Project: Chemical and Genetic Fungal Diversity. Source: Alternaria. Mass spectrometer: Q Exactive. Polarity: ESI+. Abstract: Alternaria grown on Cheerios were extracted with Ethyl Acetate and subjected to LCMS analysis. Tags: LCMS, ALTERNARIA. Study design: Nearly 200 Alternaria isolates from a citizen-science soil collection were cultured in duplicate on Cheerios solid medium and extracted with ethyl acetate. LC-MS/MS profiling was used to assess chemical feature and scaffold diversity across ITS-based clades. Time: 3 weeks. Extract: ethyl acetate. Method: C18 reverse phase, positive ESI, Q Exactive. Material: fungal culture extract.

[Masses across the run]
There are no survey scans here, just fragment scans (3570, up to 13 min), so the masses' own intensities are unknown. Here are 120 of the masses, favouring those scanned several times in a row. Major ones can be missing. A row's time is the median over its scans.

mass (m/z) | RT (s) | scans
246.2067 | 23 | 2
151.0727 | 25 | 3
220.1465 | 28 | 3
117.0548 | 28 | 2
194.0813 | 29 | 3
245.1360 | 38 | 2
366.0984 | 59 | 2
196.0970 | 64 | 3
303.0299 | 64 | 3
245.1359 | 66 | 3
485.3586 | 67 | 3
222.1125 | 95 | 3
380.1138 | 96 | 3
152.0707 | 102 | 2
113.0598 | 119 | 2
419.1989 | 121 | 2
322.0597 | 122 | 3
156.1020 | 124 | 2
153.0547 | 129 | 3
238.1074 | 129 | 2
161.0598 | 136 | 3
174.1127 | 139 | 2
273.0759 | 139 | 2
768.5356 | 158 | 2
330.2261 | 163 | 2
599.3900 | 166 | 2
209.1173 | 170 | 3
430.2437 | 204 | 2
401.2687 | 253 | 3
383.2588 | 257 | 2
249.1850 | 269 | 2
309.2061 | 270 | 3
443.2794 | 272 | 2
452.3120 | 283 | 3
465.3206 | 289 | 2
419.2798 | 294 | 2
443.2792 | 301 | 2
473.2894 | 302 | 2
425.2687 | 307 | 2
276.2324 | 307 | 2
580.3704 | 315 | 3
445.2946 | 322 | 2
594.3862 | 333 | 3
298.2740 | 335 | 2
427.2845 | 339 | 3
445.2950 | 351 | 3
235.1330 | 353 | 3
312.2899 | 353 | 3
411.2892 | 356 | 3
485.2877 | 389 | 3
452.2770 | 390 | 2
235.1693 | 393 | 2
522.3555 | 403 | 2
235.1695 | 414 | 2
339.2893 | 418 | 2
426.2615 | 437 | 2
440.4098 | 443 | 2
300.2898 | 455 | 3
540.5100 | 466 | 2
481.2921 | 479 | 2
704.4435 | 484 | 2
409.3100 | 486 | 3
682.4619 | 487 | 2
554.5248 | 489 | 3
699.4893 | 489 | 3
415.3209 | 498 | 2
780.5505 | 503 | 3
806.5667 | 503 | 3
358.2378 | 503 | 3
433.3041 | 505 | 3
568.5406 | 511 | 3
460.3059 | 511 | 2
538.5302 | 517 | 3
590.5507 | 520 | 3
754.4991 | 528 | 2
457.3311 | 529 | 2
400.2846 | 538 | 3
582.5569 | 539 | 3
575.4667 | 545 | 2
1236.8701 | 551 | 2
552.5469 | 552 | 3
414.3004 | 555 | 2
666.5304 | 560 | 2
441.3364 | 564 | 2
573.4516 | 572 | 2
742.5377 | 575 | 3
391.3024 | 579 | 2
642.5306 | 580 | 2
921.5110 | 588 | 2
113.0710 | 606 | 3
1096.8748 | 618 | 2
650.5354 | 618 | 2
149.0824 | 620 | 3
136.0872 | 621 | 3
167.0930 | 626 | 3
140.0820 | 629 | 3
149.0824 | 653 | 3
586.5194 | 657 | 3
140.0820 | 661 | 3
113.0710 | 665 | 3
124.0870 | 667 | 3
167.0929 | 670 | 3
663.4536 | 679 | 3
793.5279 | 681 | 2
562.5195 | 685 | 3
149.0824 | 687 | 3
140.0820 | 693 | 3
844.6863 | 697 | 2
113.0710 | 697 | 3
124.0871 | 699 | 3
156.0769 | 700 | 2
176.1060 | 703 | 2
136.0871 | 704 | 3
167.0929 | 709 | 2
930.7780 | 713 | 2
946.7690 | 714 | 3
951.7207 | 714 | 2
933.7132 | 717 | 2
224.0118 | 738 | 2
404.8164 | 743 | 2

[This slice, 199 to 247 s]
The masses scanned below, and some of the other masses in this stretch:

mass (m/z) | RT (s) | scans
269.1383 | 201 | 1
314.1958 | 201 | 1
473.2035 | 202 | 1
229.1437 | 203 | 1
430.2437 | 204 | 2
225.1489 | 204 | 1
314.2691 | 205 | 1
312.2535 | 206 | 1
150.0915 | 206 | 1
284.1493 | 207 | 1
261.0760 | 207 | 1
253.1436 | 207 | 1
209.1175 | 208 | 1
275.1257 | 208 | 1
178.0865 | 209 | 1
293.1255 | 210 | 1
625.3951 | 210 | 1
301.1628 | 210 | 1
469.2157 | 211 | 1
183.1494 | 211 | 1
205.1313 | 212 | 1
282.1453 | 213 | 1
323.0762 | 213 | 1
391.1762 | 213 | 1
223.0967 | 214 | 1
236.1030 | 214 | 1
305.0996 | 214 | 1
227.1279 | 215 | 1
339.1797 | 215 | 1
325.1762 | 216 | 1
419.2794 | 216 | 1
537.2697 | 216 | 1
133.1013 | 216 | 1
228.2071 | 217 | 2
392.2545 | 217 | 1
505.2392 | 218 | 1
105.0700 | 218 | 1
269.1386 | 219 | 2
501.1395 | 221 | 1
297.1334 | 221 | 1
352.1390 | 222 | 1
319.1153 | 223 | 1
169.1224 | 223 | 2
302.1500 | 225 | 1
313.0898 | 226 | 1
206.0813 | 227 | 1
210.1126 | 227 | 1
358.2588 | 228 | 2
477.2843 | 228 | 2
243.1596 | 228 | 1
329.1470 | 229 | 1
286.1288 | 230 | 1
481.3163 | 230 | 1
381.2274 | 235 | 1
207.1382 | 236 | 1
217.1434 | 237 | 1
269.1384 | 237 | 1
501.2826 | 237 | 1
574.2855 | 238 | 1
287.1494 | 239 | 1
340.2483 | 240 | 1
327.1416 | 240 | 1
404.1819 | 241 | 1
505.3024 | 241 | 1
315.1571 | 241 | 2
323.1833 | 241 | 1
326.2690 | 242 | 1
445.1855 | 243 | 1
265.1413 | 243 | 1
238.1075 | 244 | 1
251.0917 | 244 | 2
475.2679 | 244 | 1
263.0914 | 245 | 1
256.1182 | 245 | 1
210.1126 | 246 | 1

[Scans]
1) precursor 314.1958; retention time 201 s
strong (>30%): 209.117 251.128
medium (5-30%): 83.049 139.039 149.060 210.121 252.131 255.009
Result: Ion C16H28NO5+, likely [M+NH4]+ of C16H24O5; structure open.
Peak assignments:
  m/z 251.128 C14H19O4+
  m/z 209.117 C12H17O3+ loss of C4H11NO2
  m/z 149.060 C9H9O2+
  m/z 139.039 C7H7O3+ loss of C9H21NO2
  m/z 83.049 C5H7O+

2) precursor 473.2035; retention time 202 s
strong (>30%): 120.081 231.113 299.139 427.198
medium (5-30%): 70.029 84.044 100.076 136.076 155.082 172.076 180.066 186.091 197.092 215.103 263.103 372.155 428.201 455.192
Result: Ion C23H29N4O7+, likely [M+H]+ of C23H28N4O7; structure open.
Peak assignments:
  m/z 455.192 C23H27N4O6+ loss of H2O
  m/z 427.198 C22H27N4O5+ loss of CH2O2
  m/z 372.155 C19H22N3O5+ loss of C4H7NO2
  m/z 299.139 C17H19N2O3+ loss of C6H10N2O4
  m/z 263.103 C13H15N2O4+
  m/z 231.113 C13H15N2O2+
  m/z 215.103 C9H15N2O4+
  m/z 197.092 C9H13N2O3+
  m/z 186.091 C12H12NO+
  m/z 180.066 C9H10NO3+
  m/z 172.076 C11H10NO+
  m/z 155.082 C7H11N2O2+
  m/z 136.076 C8H10NO+
  m/z 120.081 C8H10N+
  m/z 100.076 C5H10NO+
  m/z 84.044 C4H6NO+
  m/z 70.029 C3H4NO+

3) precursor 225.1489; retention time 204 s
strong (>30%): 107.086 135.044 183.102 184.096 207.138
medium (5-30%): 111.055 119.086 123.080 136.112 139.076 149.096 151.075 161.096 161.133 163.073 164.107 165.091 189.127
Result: Ion C13H21O3+, likely [M+H]+ of C13H20O3; structure open.
Peak assignments:
  m/z 207.138 C13H19O2+ loss of H2O
  m/z 189.127 C13H17O+ loss of 2 H2O
  m/z 183.102 C10H15O3+ loss of C3H6
  m/z 165.091 C10H13O2+ loss of C3H8O
  m/z 161.133 C12H17+ loss of CH2O2 + H2O
  m/z 161.096 C11H13O+
  m/z 151.075 C9H11O2+ loss of C4H10O
  m/z 149.096 C10H13O+ loss of C3H8O2
  m/z 139.076 C8H11O2+ loss of C5H10O
  m/z 123.080 C8H11O+ loss of C5H10O2
  m/z 119.086 C9H11+ loss of C4H10O3
  m/z 107.086 C8H11+ loss of C5H10O3

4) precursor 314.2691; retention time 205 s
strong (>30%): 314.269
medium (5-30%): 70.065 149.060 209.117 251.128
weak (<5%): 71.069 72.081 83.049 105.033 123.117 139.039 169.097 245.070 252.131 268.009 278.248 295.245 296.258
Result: Best ion formula, uncertain: C18H36NO3+. This spectrum alone may not be enough to confirm it.

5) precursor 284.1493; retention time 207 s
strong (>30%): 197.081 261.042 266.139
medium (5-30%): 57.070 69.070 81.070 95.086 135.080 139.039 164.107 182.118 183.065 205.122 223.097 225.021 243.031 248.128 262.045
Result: Ion formula C14H22NO5+; adduct and structure open.
Peak assignments:
  m/z 266.139 C14H20NO4+ loss of H2O
  m/z 248.128 C14H18NO3+ loss of 2 H2O
  m/z 223.097 C12H15O4+ loss of C2H7NO
  m/z 205.122 C13H17O2+ loss of CH5NO3
  m/z 197.081 C10H13O4+ loss of C4H9NO
  m/z 183.065 C9H11O4+ loss of C5H11NO
  m/z 182.118 C10H16NO2+ loss of C4H6O3
  m/z 164.107 C10H14NO+ loss of C4H8O4
  m/z 139.039 C7H7O3+ loss of C7H15NO2
  m/z 135.080 C9H11O+ loss of C5H11NO4
  m/z 95.086 C7H11+ loss of C7H11NO5
  m/z 81.070 C6H9+
  m/z 69.070 C5H9+
  m/z 57.070 C4H9+

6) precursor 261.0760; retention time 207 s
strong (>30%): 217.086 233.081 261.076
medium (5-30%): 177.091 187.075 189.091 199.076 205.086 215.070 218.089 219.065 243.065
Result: Ion formula C14H13O5+; adduct and structure open.
Peak assignments:
  m/z 261.076 C14H13O5+ (precursor)
  m/z 243.065 C14H11O4+ loss of H2O
  m/z 233.081 C13H13O4+ loss of CO
  m/z 219.065 C12H11O4+ loss of C2H2O
  m/z 217.086 C13H13O3+ loss of CO2
  m/z 215.070 C13H11O3+ loss of CH2O2
  m/z 205.086 C12H13O3+ loss of C2O2
  m/z 199.076 C13H11O2+ loss of CH2O3
  m/z 189.091 C12H13O2+ loss of C2O3
  m/z 187.075 C12H11O2+ loss of C2H2O3
  m/z 177.091 C11H13O2+ loss of C3O3

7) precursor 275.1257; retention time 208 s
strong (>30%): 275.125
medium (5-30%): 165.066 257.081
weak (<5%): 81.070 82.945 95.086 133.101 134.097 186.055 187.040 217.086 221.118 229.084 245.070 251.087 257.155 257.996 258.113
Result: Best ion formula, uncertain: C14H20NaO4+. This ion alone may not settle the call.

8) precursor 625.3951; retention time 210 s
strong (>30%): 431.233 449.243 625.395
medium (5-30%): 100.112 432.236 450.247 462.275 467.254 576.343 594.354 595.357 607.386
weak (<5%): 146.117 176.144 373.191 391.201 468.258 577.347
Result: Ion C35H53N4O6+, likely [M+H]+ of C35H52N4O6; structure open. Likely class: Carboxylic acids and derivatives.
Possible structures for C35H52N4O6 [M+H]+ (probability):
  Citrinadin A, CNC12CN3C(C)CC(OC(=O)C(C(C)C)N(C)C)CC3CC1(O)C(C)(C)C1(C2)C(=O)Nc2c(C(=O)C3OC3(C)C)cccc21: 0.43
  CCC(C)C(NC)C(=O)OC1CC(C)N2CC3(NC)CC4(C(=O)Nc5c(C(=O)C6OC6(C)C)cccc54)C(C)(C)C3(O)CC2C1 (in silico): 0.03
  not listed: 0.54
Peak assignments:
  m/z 625.395 C35H53N4O6+ (precursor)
  m/z 607.386 C35H51N4O5+ loss of H2O
  m/z 594.354 C34H48N3O6+ loss of CH5N
  m/z 576.343 C34H46N3O5+
  m/z 467.254 C27H35N2O5+ loss of C8H18N2O
  m/z 462.275 C28H36N3O3+ loss of C7H17NO3
  m/z 449.243 C27H33N2O4+ loss of C8H20N2O2
  m/z 391.201 C24H27N2O3+
  m/z 176.144 C12H18N+
  m/z 146.117 C7H16NO2+
  m/z 100.112 C6H14N+

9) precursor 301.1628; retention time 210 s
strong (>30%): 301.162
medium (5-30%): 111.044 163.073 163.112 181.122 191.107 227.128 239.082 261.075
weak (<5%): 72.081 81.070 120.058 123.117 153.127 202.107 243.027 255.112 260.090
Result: Best ion formula, uncertain: C11H21N6O4+. A better scan would help confirm this.

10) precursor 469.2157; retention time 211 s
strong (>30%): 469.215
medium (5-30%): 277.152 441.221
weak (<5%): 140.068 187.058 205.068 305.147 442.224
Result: Best ion formula, uncertain: C20H34N2NaO9+.
Peak assignments:
  m/z 469.215 C20H34N2NaO9+ (precursor)
  m/z 441.221 C19H34N2NaO8+ loss of CO
  m/z 305.147 C14H22N2NaO4+ loss of C6H12O5
  m/z 277.152 C13H22N2NaO3+ loss of C7H12O6
  m/z 205.068 C6H14NaO6+
  m/z 187.058 C6H12NaO5+
  m/z 140.068 C5H11NNaO2+

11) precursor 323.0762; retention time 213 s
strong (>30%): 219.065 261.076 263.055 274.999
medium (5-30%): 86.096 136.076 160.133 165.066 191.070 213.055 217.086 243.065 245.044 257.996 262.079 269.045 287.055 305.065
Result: Ion C15H15O8+, likely [M+H]+ of C15H14O8; structure open.
Possible structures for C15H14O8 [M+H]+ (probability):
  COc1cc(O)c(C(=O)O)c(C2=CC(=O)OC2(C)CC(=O)O)c1: 0.32
  COc1cc(O)c2c(c1)C1(CC(=O)O)OC(=O)CC1(C)OC2=O: 0.08
  COc1cc(O)c2c(c1)C(=CC(=O)O)C(C)(CC(=O)O)OC2=O: 0.06
  not listed: 0.54
Peak assignments:
  m/z 305.065 C15H13O7+ loss of H2O
  m/z 287.055 C15H11O6+ loss of 2 H2O
  m/z 269.045 C15H9O5+ loss of 3 H2O
  m/z 263.055 C13H11O6+ loss of C2H4O2
  m/z 261.076 C14H13O5+ loss of CH2O3
  m/z 245.044 C13H9O5+ loss of C2H6O3
  m/z 243.065 C14H11O4+ loss of CH4O4
  m/z 219.065 C12H11O4+ loss of C3H4O4
  m/z 217.086 C13H13O3+ loss of C2H2O5
  m/z 213.055 C13H9O3+ loss of C2H6O5
  m/z 191.070 C11H11O3+ loss of C4H4O5

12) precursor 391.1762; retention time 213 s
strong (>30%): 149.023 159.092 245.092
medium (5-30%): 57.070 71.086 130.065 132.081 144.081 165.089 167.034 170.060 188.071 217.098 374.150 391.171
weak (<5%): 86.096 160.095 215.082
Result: Level 2: H-trp-trp-oh | C22H22N4O3 | [M+H]+ | NC(Cc1c[nH]c2ccccc12)C(=O)NC(Cc1c[nH]c2ccccc12)C(=O)O. Class: Organic acids and derivatives / Carboxylic acids and derivatives.
Peak assignments:
  m/z 374.150 C22H20N3O3+ loss of NH3
  m/z 245.092 C13H13N2O3+ loss of C9H10N2
  m/z 217.098 C12H13N2O2+ loss of C10H10N2O
  m/z 215.082 C12H11N2O2+ loss of C10H12N2O
  m/z 188.071 C11H10NO2+ from *C(Cc1c[nH]c2ccccc12)C(=O)O
  m/z 170.060 C11H8NO+
  m/z 159.092 C10H11N2+ tryptophan immonium
  m/z 149.023 C8H5O3+
  m/z 144.081 C10H10N+
  m/z 132.081 C9H10N+ from *Cc1c[nH]c2ccccc12
  m/z 130.065 C9H8N+ indolylmethyl (quinolinium)
  m/z 86.096 C5H12N+
  m/z 71.086 C5H11+
  m/z 57.070 C4H9+

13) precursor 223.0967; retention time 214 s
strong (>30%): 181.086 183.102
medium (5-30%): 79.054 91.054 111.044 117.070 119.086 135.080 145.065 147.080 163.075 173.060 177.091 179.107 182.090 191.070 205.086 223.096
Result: Ion formula C12H15O4+; adduct and structure open.
Peak assignments:
  m/z 223.096 C12H15O4+ (precursor)
  m/z 205.086 C12H13O3+ loss of H2O
  m/z 191.070 C11H11O3+ loss of CH4O
  m/z 181.086 C10H13O3+ loss of C2H2O
  m/z 179.107 C11H15O2+ loss of CO2
  m/z 177.091 C11H13O2+ loss of CH2O2
  m/z 173.060 C11H9O2+
  m/z 163.075 C10H11O2+ loss of C2H4O2
  m/z 147.080 C10H11O+ loss of C2H4O3
  m/z 145.065 C10H9O+ loss of C2H6O3
  m/z 135.080 C9H11O+ loss of C3H4O3
  m/z 119.086 C9H11+ loss of C3H4O4
  m/z 117.070 C9H9+ loss of C3H6O4
  m/z 111.044 C6H7O2+ loss of C6H8O2
  m/z 91.054 C7H7+ loss of C5H8O4
  m/z 79.054 C6H7+ loss of C6H8O4

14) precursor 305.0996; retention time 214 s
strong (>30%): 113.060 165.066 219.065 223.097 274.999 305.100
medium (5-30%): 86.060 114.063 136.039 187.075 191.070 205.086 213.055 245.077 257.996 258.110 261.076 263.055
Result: Ion C14H18NaO6+, likely [M+Na]+ of C14H18O6; structure open.
Peak assignments:
  m/z 305.100 C14H18NaO6+ (precursor)
  m/z 223.097 C12H15O4+ loss of C2H3NaO2
  m/z 219.065 C12H11O4+
  m/z 213.055 C13H9O3+
  m/z 205.086 C12H13O3+ loss of C2H5NaO3
  m/z 191.070 C11H11O3+ loss of C3H7NaO3
  m/z 187.075 C12H11O2+
  m/z 113.060 C6H9O2+ loss of C8H9NaO4

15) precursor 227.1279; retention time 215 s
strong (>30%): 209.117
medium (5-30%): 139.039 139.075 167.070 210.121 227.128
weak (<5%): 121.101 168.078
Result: Ion C12H19O4+, likely [M+H]+ of C12H18O4; structure open. Likely class: Pyrans.
Possible structures for C12H18O4 [M+H]+ (probability):
  Scopupyrone, COc1cc(C(C)CC(C)O)oc(=O)c1C: 0.31
  not listed: 0.69
Peak assignments:
  m/z 227.128 C12H19O4+ (precursor)
  m/z 209.117 C12H17O3+ loss of H2O
  m/z 167.070 C9H11O3+ loss of C3H8O
  m/z 139.075 C8H11O2+ loss of C4H8O2
  m/z 139.039 C7H7O3+ loss of C5H12O

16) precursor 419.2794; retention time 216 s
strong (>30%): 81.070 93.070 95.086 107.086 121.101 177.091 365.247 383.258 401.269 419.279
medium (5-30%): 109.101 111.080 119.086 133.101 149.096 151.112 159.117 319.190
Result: Ion C25H39O5+, likely [M+H]+ of C25H38O5; structure open.
Peak assignments:
  m/z 419.279 C25H39O5+ (precursor)
  m/z 401.269 C25H37O4+ loss of H2O
  m/z 383.258 C25H35O3+ loss of 2 H2O
  m/z 365.247 C25H33O2+ loss of 3 H2O
  m/z 319.190 C19H27O4+ loss of C6H12O
  m/z 177.091 C11H13O2+
  m/z 159.117 C12H15+
  m/z 151.112 C10H15O+
  m/z 149.096 C10H13O+
  m/z 133.101 C10H13+
  m/z 119.086 C9H11+
  m/z 111.080 C7H11O+
  m/z 109.101 C8H13+
  m/z 107.086 C8H11+
  m/z 95.086 C7H11+
  m/z 93.070 C7H9+
  m/z 81.070 C6H9+

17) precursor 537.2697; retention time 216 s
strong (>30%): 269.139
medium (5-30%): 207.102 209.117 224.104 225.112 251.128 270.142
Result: Ion formula C28H41O10+; adduct and structure open. Likely class: Pyrans.
Peak assignments:
  m/z 269.139 C14H21O5+
  m/z 251.128 C14H19O4+
  m/z 225.112 C12H17O4+
  m/z 209.117 C12H17O3+
  m/z 207.102 C12H15O3+

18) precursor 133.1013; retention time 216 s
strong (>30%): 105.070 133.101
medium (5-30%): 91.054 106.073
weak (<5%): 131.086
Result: Ion formula C10H13+; adduct and structure open.
Peak assignments:
  m/z 133.101 C10H13+ (precursor)
  m/z 105.070 C8H9+ loss of C2H4
  m/z 91.054 C7H7+ loss of C3H6

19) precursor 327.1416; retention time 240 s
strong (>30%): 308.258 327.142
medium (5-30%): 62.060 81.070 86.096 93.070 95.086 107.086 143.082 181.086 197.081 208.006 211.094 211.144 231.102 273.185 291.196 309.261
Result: Best ion formula, uncertain: C14H24NaO7+. This ion alone may not settle the call. Some main peaks are unassigned, so the spectrum may be mixed.

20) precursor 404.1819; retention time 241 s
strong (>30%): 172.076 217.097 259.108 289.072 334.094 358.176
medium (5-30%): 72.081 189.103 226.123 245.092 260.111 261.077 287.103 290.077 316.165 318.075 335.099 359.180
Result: Ion C20H26N3O6+, likely [M+H]+ of C20H25N3O6; structure open.
Peak assignments:
  m/z 358.176 C19H24N3O4+ loss of CH2O2
  m/z 316.165 C17H22N3O3+ loss of C3H4O3
  m/z 287.103 C15H15N2O4+ loss of C5H11NO2
  m/z 259.108 C14H15N2O3+ loss of C6H11NO3
  m/z 245.092 C13H13N2O3+ loss of C7H13NO3
  m/z 226.123 C15H16NO+ loss of C5H10N2O5
  m/z 217.097 C12H13N2O2+ loss of C8H13NO4
  m/z 189.103 C11H13N2O+
  m/z 172.076 C11H10NO+
  m/z 72.081 C4H10N+

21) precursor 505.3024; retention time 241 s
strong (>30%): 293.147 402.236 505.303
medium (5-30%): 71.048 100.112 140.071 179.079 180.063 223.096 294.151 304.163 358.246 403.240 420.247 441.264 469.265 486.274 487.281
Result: Ion C24H42N4NaO6+, likely [M+Na]+ of C24H42N4O6; structure open.
Possible structures for C24H42N4O6 [M+Na]+ (probability):
  CCC(C)C(NC(=O)C1CCCN1C(C)=O)C(=O)N(C)C(C(=O)N(C)C(C)C(=O)O)C(C)CC (in silico): 0.13
  not listed: 0.87
Peak assignments:
  m/z 505.303 C24H42N4NaO6+ (precursor)
  m/z 420.247 C20H35N3NaO5+ loss of C4H7NO
  m/z 402.236 C20H33N3NaO4+ loss of C4H9NO2
  m/z 358.246 C19H33N3NaO2+ loss of C5H9NO4
  m/z 304.163 C14H23N3NaO3+
  m/z 293.147 C13H22N2NaO4+
  m/z 180.063 C7H11NNaO3+
  m/z 179.079 C7H12N2NaO2+
  m/z 140.071 C7H10NO2+
  m/z 100.112 C6H14N+
  m/z 71.048 C4H7O+

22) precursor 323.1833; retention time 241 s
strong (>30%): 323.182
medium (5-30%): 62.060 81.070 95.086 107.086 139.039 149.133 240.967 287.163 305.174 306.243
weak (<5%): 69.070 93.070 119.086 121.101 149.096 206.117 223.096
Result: Precursor loses H2O to 305.174, 2 H2O to 287.163. Small ions: 149.133 C11H17+, 149.096 C10H13O+, 119.086 C9H11+, 107.086 C8H11+, 95.086 C7H11+, 93.070 C7H9+, 81.070 C6H9+, 69.070 C5H9+, 62.060 C2H8NO+. No confident formula. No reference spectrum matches.

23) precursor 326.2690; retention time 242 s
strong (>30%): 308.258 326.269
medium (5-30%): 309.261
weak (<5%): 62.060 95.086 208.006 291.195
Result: Ion C19H36NO3+, likely [M+H]+ of C19H35NO3; structure open.
Peak assignments:
  m/z 326.269 C19H36NO3+ (precursor)
  m/z 308.258 C19H34NO2+ loss of H2O
  m/z 95.086 C7H11+
  m/z 62.060 C2H8NO+

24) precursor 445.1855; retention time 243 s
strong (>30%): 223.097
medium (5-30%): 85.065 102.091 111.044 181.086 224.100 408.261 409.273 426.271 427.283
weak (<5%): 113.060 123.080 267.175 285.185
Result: Best ion formula, uncertain: C24H29O8+.
Peak assignments:
  m/z 285.185 C19H25O2+ loss of C5H4O6
  m/z 267.175 C19H23O+ loss of C5H6O7
  m/z 223.097 C12H15O4+
  m/z 181.086 C10H13O3+
  m/z 123.080 C8H11O+
  m/z 113.060 C6H9O2+
  m/z 111.044 C6H7O2+
  m/z 85.065 C5H9O+

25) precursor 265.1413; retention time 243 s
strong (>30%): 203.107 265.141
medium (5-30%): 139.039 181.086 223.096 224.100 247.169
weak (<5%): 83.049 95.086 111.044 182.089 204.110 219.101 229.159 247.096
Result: Ion formula C13H22NaO4+; adduct and structure open. This ion alone may not settle the call.

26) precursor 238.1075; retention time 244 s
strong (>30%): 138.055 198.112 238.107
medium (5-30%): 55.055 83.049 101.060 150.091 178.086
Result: Ion C12H16NO4+, likely [M]+ of C12H16NO4; structure open.
Possible structures for C12H16NO4 [M]+ (probability):
  COC(=O)c1ccc[n+](CCCCC(=O)O)c1 (in silico): 0.12
  not listed: 0.88
Peak assignments:
  m/z 238.107 C12H16NO4+ (precursor)
  m/z 178.086 C10H12NO2+ loss of C2H4O2
  m/z 150.091 C9H12NO+ loss of C3H4O3
  m/z 138.055 C7H8NO2+ loss of C5H8O2
  m/z 101.060 C5H9O2+ loss of C7H7NO2
  m/z 83.049 C5H7O+ loss of C7H9NO3
  m/z 55.055 C4H7+ loss of C8H9NO4

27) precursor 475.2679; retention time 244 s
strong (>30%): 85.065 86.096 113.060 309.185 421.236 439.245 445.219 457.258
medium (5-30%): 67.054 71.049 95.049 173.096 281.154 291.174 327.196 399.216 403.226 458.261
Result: Precursor loses H2O to 457.258, 3 H2O to 421.236. Small ions: 113.060 C6H9O2+, 95.049 C6H7O+, 86.096 C5H12N+, 85.065 C5H9O+, 71.049 C4H7O+, 67.054 C5H7+. No confident formula. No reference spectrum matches.

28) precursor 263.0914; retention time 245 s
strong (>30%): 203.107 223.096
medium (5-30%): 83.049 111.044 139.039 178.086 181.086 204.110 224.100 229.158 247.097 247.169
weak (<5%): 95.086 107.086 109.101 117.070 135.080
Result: Best ion formula, uncertain: C14H15O5+.
Peak assignments:
  m/z 181.086 C10H13O3+ loss of C4H2O2
  m/z 139.039 C7H7O3+ loss of C7H8O2
  m/z 135.080 C9H11O+ loss of C5H4O4
  m/z 117.070 C9H9+ loss of C5H6O5
  m/z 111.044 C6H7O2+ loss of C8H8O3
  m/z 107.086 C8H11+ loss of C6H4O5
  m/z 95.086 C7H11+ loss of C7H4O5
  m/z 83.049 C5H7O+ loss of C9H8O4

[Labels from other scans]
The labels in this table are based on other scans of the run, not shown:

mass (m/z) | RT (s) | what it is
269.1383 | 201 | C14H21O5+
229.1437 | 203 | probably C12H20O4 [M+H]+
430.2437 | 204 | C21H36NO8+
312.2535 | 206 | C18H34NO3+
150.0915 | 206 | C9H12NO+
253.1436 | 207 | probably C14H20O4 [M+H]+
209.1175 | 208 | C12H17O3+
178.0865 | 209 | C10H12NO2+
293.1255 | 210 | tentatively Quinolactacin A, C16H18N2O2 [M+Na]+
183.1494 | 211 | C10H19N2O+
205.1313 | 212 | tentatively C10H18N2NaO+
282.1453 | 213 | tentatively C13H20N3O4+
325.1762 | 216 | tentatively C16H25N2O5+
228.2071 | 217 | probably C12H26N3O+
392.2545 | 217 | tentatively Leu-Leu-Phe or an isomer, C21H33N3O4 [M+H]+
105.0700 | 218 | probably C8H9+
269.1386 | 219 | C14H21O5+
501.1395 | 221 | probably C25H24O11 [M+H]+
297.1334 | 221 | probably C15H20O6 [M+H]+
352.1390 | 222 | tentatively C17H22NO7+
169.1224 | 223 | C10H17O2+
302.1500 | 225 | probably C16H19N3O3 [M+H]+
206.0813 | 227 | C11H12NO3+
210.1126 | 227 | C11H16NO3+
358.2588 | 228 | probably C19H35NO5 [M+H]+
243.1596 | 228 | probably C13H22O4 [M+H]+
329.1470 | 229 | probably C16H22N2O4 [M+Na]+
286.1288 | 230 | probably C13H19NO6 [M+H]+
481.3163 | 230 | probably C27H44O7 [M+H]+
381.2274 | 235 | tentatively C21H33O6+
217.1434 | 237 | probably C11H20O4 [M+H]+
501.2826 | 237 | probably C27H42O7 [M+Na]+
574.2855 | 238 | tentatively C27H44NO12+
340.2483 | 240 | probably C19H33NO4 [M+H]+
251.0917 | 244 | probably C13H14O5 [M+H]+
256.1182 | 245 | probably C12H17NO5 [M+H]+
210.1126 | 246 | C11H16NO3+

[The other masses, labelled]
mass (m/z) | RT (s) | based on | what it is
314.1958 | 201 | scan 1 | probably C16H24O5 [M+NH4]+
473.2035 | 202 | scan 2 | probably C23H28N4O7 [M+H]+
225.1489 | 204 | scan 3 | probably C13H20O3 [M+H]+
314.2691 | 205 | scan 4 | tentatively C18H36NO3+
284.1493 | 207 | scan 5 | C14H22NO5+
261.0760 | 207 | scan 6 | C14H13O5+
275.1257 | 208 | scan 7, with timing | probably [M+Na]+ of the molecule that gives 253.1436 (C14H20O4)
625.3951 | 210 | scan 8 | probably C35H52N4O6 [M+H]+
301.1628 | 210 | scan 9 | tentatively C11H21N6O4+
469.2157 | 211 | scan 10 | tentatively C20H34N2NaO9+
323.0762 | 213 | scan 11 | probably C15H14O8 [M+H]+
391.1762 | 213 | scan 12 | putatively H-trp-trp-oh, C22H22N4O3 [M+H]+
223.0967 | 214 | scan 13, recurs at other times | C12H15O4+ (perhaps background, or a peak's tail)
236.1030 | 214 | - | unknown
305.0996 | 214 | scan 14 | probably C14H18O6 [M+Na]+
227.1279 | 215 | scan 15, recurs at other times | probably C12H18O4 [M+H]+ (perhaps background, or a peak's tail)
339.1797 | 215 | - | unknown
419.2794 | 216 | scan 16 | probably C25H38O5 [M+H]+
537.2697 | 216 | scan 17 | C28H41O10+
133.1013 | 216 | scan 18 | C10H13+
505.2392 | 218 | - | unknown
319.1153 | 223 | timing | probably [M+Na]+ of the molecule that gives 297.1334 (C15H20O6)
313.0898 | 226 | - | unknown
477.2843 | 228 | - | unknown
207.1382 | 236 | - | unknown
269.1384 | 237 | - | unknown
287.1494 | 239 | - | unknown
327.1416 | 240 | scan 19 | tentatively C14H24NaO7+ (the spectrum may be mixed)
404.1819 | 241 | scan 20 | probably C20H25N3O6 [M+H]+
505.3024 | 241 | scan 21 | probably C24H42N4O6 [M+Na]+
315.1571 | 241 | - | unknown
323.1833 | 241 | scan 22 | unknown
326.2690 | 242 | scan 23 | probably C19H35NO3 [M+H]+
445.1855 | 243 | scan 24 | tentatively C24H29O8+
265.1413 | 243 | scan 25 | probably C13H22NaO4+
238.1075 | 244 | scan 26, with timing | probably [M+H-H2O]+ of the molecule that gives 256.1182 (C12H17NO5)
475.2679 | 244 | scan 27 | unknown
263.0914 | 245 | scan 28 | tentatively C14H15O5+

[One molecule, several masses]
- At 207 s, 2 masses probably come from one molecule, C14H20O4: 253.1436 [M+H]+ and 275.1257 [M+Na]+.
- At 221 s, 2 masses probably come from one molecule, C15H20O6: 297.1334 [M+H]+ and 319.1153 [M+Na]+.
- At 245 s, 2 masses probably come from one molecule, C12H17NO5: 256.1182 [M+H]+ and 238.1075 [M+H-H2O]+.